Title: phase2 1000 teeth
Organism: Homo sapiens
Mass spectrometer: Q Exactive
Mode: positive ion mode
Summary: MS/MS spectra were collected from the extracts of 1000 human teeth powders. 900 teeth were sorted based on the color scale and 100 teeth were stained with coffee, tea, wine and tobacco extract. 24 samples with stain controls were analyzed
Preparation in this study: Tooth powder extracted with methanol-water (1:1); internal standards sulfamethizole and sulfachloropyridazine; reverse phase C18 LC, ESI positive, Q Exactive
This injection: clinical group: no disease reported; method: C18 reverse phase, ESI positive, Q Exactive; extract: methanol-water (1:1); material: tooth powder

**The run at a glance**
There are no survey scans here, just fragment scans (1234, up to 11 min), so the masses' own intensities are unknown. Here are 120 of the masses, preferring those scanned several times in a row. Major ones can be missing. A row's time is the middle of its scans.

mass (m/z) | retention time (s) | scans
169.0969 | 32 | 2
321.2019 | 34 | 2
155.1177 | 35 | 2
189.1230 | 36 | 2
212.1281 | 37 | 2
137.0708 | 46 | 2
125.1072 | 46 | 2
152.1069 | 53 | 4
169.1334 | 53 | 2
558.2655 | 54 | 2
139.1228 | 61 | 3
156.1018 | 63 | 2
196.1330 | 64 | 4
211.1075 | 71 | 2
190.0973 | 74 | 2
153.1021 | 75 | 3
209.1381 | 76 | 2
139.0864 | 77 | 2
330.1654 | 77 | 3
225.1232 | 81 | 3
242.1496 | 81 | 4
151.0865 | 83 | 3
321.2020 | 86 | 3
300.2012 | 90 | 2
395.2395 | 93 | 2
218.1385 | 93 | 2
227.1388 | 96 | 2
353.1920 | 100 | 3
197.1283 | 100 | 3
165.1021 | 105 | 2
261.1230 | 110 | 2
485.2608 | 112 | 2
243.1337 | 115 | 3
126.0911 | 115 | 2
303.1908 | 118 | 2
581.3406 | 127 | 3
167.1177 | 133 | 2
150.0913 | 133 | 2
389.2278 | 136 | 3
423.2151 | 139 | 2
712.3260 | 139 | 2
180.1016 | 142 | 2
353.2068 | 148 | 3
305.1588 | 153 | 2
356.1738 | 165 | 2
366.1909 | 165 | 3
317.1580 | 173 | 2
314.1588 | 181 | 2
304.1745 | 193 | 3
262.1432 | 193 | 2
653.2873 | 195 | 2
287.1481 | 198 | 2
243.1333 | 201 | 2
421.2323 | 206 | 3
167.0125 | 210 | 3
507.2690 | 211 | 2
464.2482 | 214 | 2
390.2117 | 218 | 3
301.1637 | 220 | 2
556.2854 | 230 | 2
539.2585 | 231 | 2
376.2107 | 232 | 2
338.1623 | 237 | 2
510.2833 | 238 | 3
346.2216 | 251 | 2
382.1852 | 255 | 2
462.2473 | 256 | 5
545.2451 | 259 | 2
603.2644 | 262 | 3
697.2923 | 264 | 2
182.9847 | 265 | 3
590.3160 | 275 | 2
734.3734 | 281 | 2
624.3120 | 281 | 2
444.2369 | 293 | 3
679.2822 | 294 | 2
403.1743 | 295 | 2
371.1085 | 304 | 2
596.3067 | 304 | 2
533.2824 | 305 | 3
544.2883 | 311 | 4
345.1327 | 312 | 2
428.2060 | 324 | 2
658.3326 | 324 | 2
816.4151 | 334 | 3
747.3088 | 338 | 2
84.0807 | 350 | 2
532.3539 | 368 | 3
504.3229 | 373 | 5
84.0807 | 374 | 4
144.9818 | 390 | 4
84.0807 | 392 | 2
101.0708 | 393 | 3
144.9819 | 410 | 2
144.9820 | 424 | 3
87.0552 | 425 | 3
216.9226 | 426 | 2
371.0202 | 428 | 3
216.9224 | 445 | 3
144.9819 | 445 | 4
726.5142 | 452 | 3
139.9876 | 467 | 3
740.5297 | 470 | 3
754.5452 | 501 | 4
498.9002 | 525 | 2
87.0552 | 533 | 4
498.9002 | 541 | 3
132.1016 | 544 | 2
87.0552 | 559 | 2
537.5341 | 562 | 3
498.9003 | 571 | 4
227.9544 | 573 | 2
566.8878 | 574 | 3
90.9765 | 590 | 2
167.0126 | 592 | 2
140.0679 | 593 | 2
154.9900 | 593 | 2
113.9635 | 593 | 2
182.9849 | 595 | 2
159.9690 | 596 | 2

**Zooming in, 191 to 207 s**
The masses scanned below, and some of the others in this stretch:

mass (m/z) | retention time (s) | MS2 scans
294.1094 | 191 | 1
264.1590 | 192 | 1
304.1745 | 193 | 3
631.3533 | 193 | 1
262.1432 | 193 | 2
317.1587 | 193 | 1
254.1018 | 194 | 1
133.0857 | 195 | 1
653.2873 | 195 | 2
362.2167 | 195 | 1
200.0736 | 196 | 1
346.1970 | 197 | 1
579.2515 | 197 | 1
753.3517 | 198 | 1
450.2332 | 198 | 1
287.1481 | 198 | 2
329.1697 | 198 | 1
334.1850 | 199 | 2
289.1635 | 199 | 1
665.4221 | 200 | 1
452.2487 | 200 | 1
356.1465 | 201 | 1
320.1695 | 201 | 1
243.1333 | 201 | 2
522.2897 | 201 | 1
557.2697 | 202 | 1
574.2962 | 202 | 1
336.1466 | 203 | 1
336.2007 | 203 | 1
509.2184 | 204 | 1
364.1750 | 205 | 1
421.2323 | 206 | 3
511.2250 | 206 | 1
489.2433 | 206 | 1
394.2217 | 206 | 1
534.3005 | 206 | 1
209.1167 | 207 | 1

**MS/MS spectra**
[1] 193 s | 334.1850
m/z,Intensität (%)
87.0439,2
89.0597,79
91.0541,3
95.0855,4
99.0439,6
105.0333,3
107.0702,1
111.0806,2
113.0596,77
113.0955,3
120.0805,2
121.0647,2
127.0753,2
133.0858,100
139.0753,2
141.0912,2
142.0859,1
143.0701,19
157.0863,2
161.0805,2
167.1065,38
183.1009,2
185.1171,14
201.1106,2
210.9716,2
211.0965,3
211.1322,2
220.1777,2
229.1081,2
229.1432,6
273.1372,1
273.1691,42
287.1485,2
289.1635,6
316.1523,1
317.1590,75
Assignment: The ion is C15H28NO7+.
Fragment ions: 89.0597 C4H9O2+; 95.0855 C7H11+; 99.0439 C5H7O2+; 113.0596 C6H9O2+; 133.0858 C6H13O3+; 143.0701 C7H11O3+ (loss of C8H17NO4); 167.1065 C10H15O2+ (loss of C5H13NO5); 185.1171 C10H17O3+ (loss of C5H11NO4); 229.1432 C12H21O4+ (loss of C3H7NO3); 273.1691 C14H25O5+ (loss of CH3NO2); 289.1635 C14H25O6+ (loss of CH3NO); 317.1590 C15H25O7+ (loss of NH3)

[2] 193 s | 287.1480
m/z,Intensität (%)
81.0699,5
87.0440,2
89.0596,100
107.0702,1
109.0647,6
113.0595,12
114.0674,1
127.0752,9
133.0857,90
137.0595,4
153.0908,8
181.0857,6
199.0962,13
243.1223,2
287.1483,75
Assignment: Tentative composition C14H23O6+. This spectrum alone may not be enough to confirm it.
Fragment ions: 81.0699 C6H9+; 89.0596 C4H9O2+ (loss of C10H14O4); 109.0647 C7H9O+ (loss of C7H14O5); 113.0595 C6H9O2+ (loss of C8H14O4); 127.0752 C7H11O2+ (loss of C7H12O4); 133.0857 C6H13O3+ (loss of C8H10O3); 137.0595 C8H9O2+ (loss of C6H14O4); 153.0908 C9H13O2+ (loss of C5H10O4); 181.0857 C10H13O3+ (loss of C4H10O3); 199.0962 C10H15O4+ (loss of C4H8O2); 287.1483 C14H23O6+ (precursor)

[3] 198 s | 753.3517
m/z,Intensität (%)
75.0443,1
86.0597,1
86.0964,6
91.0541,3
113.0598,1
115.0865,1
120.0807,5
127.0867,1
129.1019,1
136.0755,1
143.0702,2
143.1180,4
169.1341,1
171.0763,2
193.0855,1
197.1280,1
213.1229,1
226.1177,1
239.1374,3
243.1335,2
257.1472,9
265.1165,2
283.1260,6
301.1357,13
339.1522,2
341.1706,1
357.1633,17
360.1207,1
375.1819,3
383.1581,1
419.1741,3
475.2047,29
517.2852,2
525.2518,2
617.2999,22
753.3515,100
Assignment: By mass alone: 143.1180 C7H15N2O+, 120.0807 C8H10N+, 91.0541 C7H7+, 86.0964 C5H12N+. Possible markers: 120.0807 (phenylalanine immonium), 86.0964 (leucine or isoleucine immonium).

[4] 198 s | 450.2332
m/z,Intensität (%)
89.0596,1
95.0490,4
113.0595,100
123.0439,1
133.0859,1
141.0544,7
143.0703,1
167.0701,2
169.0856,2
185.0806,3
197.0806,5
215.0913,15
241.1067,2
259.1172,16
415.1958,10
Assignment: Tentative composition C20H36NO10+. A better scan would help confirm this.
Fragment ions: 95.0490 C6H7O+; 113.0595 C6H9O2+; 141.0544 C7H9O3+; 197.0806 C10H13O4+; 215.0913 C10H15O5+; 259.1172 C12H19O6+ (loss of C8H17NO4); 415.1958 C20H31O9+ (loss of H2O + NH3)

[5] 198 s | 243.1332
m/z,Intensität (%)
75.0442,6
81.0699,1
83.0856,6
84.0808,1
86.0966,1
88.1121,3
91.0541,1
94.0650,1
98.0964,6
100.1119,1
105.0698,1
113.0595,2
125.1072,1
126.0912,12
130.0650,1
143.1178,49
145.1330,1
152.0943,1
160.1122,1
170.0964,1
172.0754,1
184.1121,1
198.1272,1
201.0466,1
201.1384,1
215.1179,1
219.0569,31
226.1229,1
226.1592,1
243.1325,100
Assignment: Tentative composition C11H19N2O4+. This spectrum alone may not be enough to confirm it.
Fragment ions: 75.0442 C3H7O2+ (loss of C8H12N2O2); 83.0856 C6H11+ (loss of C5H8N2O4); 88.1121 C5H14N+ (loss of C6H5NO4); 98.0964 C6H12N+ (loss of C5H7NO4); 113.0595 C6H9O2+ (loss of C5H10N2O2); 126.0912 C7H12NO+ (loss of C4H7NO3); 143.1178 C7H15N2O+ (loss of C4H4O3); 243.1325 C11H19N2O4+ (precursor)

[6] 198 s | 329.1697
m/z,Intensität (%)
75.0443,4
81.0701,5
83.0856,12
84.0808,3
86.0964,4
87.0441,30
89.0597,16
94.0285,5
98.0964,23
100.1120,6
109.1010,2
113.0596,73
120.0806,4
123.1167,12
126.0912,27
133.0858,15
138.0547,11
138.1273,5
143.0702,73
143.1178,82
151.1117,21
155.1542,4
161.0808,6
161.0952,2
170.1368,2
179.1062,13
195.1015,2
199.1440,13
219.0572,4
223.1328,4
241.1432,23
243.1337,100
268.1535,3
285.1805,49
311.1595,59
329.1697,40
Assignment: Ion C15H25N2O6+, likely [M+H]+ of C15H24N2O6; structure open.
Fragment ions: 75.0443 C3H7O2+; 81.0701 C6H9+; 83.0856 C6H11+; 87.0441 C4H7O2+; 89.0597 C4H9O2+; 94.0285 C5H4NO+; 98.0964 C6H12N+; 100.1120 C6H14N+; 113.0596 C6H9O2+; 123.1167 C9H15+; 126.0912 C7H12NO+; 133.0858 C6H13O3+ (loss of C9H12N2O3); 138.0547 C7H8NO2+ (loss of C8H17NO4); 138.1273 C9H16N+ (loss of C6H9NO6); 143.0702 C7H11O3+ (loss of C8H14N2O3); 143.1178 C7H15N2O+ (loss of C8H10O5); 151.1117 C10H15O+ (loss of C5H10N2O5); 155.1542 C9H19N2+ (loss of C6H6O6); 161.0808 C7H13O4+ (loss of C8H12N2O2); 179.1062 C11H15O2+ (loss of C4H10N2O4); 199.1440 C10H19N2O2+ (loss of C5H6O4); 223.1328 C13H19O3+ (loss of C2H6N2O3); 241.1432 C13H21O4+ (loss of C2H4N2O2); 243.1337 C11H19N2O4+ (loss of C4H6O2); 285.1805 C14H25N2O4+ (loss of CO2); 311.1595 C15H23N2O5+ (loss of H2O); 329.1697 C15H25N2O6+ (precursor)

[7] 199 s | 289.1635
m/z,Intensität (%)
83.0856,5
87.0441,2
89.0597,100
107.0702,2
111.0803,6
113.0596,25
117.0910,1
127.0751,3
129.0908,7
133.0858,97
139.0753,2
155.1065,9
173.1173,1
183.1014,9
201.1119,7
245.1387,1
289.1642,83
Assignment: Ion C14H25O6+, likely [M+H]+ of C14H24O6; structure open. A better scan would help confirm this.
Fragment ions: 83.0856 C6H11+; 89.0597 C4H9O2+; 111.0803 C7H11O+ (loss of C7H14O5); 113.0596 C6H9O2+ (loss of C8H16O4); 129.0908 C7H13O2+ (loss of C7H12O4); 133.0858 C6H13O3+ (loss of C8H12O3); 155.1065 C9H15O2+ (loss of C5H10O4); 183.1014 C10H15O3+ (loss of C4H10O3); 201.1119 C10H17O4+ (loss of C4H8O2); 289.1642 C14H25O6+ (precursor)

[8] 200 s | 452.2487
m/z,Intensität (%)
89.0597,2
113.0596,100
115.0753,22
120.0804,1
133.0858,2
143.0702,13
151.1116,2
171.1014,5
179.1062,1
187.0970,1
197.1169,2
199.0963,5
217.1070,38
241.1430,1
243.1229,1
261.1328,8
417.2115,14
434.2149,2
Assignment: Tentative composition C20H38NO10+. Another ion of the same compound would help confirm this.
Fragment ions: 113.0596 C6H9O2+; 115.0753 C6H11O2+; 143.0702 C7H11O3+; 171.1014 C9H15O3+; 199.0963 C10H15O4+; 217.1070 C10H17O5+; 261.1328 C12H21O6+ (loss of C8H17NO4); 417.2115 C20H33O9+ (loss of H2O + NH3)

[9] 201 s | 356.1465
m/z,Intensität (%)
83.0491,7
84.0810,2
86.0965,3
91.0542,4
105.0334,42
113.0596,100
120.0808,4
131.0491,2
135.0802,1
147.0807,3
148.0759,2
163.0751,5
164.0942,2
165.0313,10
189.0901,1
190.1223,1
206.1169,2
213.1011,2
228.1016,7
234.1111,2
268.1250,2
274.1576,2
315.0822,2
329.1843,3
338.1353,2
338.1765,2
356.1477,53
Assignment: Tentative formulas, best first: C18H23NNaO5+, score 0.12.

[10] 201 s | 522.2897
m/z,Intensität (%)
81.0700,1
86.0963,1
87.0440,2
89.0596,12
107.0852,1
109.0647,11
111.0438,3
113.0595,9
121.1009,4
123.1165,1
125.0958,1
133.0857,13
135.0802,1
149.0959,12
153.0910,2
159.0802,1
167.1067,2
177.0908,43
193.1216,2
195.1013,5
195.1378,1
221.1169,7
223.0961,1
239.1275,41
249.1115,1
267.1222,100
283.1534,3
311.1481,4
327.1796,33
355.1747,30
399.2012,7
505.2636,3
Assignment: Ion C24H44NO11+, likely [M+NH4]+ of C24H40O11; structure open.
Fragment ions: 89.0596 C4H9O2+; 109.0647 C7H9O+; 113.0595 C6H9O2+; 133.0857 C6H13O3+; 149.0959 C10H13O+; 177.0908 C11H13O2+; 195.1013 C11H15O3+; 221.1169 C13H17O3+; 239.1275 C13H19O4+; 267.1222 C14H19O5+; 327.1796 C17H27O6+ (loss of C7H17NO5)

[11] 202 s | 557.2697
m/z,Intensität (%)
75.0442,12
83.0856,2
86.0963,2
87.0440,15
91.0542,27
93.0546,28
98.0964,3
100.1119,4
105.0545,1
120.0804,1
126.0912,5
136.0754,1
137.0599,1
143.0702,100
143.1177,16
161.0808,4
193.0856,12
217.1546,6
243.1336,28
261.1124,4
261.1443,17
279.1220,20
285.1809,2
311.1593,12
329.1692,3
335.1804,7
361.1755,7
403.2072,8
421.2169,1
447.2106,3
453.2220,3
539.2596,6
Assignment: Tentative formulas, best first: C26H41N2O11+, score 0.34. By mass alone: 93.0546 C3H9O3+, 91.0542 C7H7+, 87.0440 C4H7O2+, 75.0442 C3H7O2+. Possible markers: 91.0542 (benzyl or tropylium).

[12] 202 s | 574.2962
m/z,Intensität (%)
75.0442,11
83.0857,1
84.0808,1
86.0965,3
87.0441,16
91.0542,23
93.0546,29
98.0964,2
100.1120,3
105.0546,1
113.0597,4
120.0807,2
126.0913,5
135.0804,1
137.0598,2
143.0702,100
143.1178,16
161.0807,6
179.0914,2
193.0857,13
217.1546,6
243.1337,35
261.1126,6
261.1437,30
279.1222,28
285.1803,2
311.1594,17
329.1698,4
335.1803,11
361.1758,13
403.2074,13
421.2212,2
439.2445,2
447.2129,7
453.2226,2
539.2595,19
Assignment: Neutral losses: H2O + NH3 to 539.2595. By mass alone: 93.0546 C3H9O3+, 91.0542 C7H7+, 87.0441 C4H7O2+, 75.0442 C3H7O2+. Possible markers: 91.0542 (benzyl or tropylium).

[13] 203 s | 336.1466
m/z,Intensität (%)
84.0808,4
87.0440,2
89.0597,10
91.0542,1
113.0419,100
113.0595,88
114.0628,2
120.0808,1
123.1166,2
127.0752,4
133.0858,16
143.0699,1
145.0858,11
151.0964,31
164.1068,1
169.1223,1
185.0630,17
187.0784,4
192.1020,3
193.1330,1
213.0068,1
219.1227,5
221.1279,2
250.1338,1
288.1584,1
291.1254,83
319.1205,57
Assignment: Ion C14H26NO6S+, likely [M+NH4]+ of C14H22O6S; structure open.
Fragment ions: 89.0597 C4H9O2+; 113.0419 C6H9S+; 113.0595 C6H9O2+; 133.0858 C6H13O3+; 145.0858 C7H13O3+ (loss of C7H13NO3S); 151.0964 C6H15O4+ (loss of C8H11NO2S); 185.0630 C9H13O2S+ (loss of C5H13NO4); 219.1227 C10H19O5+ (loss of C4H7NOS); 291.1254 C13H23O5S+ (loss of CH3NO); 319.1205 C14H23O6S+ (loss of NH3)

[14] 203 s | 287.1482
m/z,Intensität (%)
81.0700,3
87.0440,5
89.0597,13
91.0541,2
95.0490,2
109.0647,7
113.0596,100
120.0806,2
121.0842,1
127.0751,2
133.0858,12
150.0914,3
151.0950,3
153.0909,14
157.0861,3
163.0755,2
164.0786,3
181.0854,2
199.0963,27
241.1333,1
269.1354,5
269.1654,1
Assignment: Ion C14H23O6+, likely [M+H]+ of C14H22O6; structure open. A better scan would help confirm this.
Fragment ions: 87.0440 C4H7O2+; 89.0597 C4H9O2+ (loss of C10H14O4); 109.0647 C7H9O+ (loss of C7H14O5); 113.0596 C6H9O2+ (loss of C8H14O4); 133.0858 C6H13O3+ (loss of C8H10O3); 153.0909 C9H13O2+ (loss of C5H10O4); 199.0963 C10H15O4+ (loss of C4H8O2)

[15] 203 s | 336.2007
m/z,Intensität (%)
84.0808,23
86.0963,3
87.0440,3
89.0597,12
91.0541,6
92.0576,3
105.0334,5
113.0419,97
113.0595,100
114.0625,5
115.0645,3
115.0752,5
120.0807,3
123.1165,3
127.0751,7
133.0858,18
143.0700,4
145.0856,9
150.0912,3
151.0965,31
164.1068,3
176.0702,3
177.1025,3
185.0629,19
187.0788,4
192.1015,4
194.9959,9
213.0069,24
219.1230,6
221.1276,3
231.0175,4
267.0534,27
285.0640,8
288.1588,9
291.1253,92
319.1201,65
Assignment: The ion is C15H30NO7+. Some main peaks are unassigned, so the spectrum may be mixed.

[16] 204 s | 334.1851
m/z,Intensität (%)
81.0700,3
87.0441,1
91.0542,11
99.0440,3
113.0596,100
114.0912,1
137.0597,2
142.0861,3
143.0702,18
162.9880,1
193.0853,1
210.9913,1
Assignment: Ion C15H28NO7+, likely [M+NH4]+ of C15H24O7; structure open. A better scan would help confirm this.
Ranked candidates for C15H24O7 [M+NH4]+: C=CC(=O)OCCOCCOCCOCCOC(=O)C(=C)C (12%); something else (88%)
Fragment ions: 91.0542 C7H7+; 113.0596 C6H9O2+; 143.0702 C7H11O3+ (loss of C8H17NO4)

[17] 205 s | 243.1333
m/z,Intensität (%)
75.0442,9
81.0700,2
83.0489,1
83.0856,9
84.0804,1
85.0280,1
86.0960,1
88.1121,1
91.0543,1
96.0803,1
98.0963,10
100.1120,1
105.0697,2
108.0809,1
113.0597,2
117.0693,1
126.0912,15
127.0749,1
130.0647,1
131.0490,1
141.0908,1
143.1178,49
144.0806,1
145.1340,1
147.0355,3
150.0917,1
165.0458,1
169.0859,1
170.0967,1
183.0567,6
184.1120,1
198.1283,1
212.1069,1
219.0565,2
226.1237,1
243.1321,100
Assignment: Tentative composition C11H19N2O4+. This spectrum alone may not be enough to confirm it.
Fragment ions: 75.0442 C3H7O2+ (loss of C8H12N2O2); 83.0856 C6H11+ (loss of C5H8N2O4); 98.0963 C6H12N+ (loss of C5H7NO4); 113.0597 C6H9O2+ (loss of C5H10N2O2); 126.0912 C7H12NO+ (loss of C4H7NO3); 143.1178 C7H15N2O+ (loss of C4H4O3); 243.1321 C11H19N2O4+ (precursor)

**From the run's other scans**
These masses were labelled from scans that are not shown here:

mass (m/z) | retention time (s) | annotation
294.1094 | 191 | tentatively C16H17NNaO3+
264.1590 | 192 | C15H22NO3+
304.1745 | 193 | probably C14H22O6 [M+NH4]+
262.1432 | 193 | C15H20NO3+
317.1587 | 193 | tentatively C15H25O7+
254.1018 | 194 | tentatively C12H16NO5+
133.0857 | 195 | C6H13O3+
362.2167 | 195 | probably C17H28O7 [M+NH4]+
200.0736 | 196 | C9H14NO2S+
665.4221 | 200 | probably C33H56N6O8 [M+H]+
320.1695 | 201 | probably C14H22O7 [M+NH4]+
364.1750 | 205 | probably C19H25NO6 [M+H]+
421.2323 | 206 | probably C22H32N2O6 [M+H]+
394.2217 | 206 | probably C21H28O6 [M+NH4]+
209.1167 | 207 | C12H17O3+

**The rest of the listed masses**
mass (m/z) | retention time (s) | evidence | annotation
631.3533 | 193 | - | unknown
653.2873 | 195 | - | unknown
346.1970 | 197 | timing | probably [M+NH4]+ of the molecule that gives 329.1697 (C15H24N2O6)
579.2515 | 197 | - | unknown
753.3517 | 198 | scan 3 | unknown
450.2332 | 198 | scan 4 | tentatively C20H36NO10+
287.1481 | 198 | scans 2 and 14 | probably C14H22O6 [M+H]+
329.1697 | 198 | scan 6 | probably C15H24N2O6 [M+H]+
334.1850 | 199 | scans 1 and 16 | probably C15H24O7 [M+NH4]+
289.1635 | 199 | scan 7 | probably C14H24O6 [M+H]+
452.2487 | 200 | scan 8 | tentatively C20H38NO10+
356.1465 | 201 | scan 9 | unknown
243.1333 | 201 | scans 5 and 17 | tentatively C11H19N2O4+
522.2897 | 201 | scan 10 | probably C24H40O11 [M+NH4]+
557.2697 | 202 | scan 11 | unknown
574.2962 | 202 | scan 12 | unknown
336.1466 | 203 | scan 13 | probably C14H22O6S [M+NH4]+
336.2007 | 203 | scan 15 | probably C15H30NO7+ (the spectrum may be mixed)
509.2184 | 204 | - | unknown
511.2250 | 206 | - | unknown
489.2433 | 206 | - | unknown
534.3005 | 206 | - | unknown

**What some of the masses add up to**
- At 198 s, 2 masses probably come from one molecule, C15H24N2O6: 329.1697 [M+H]+ and 346.1970 [M+NH4]+.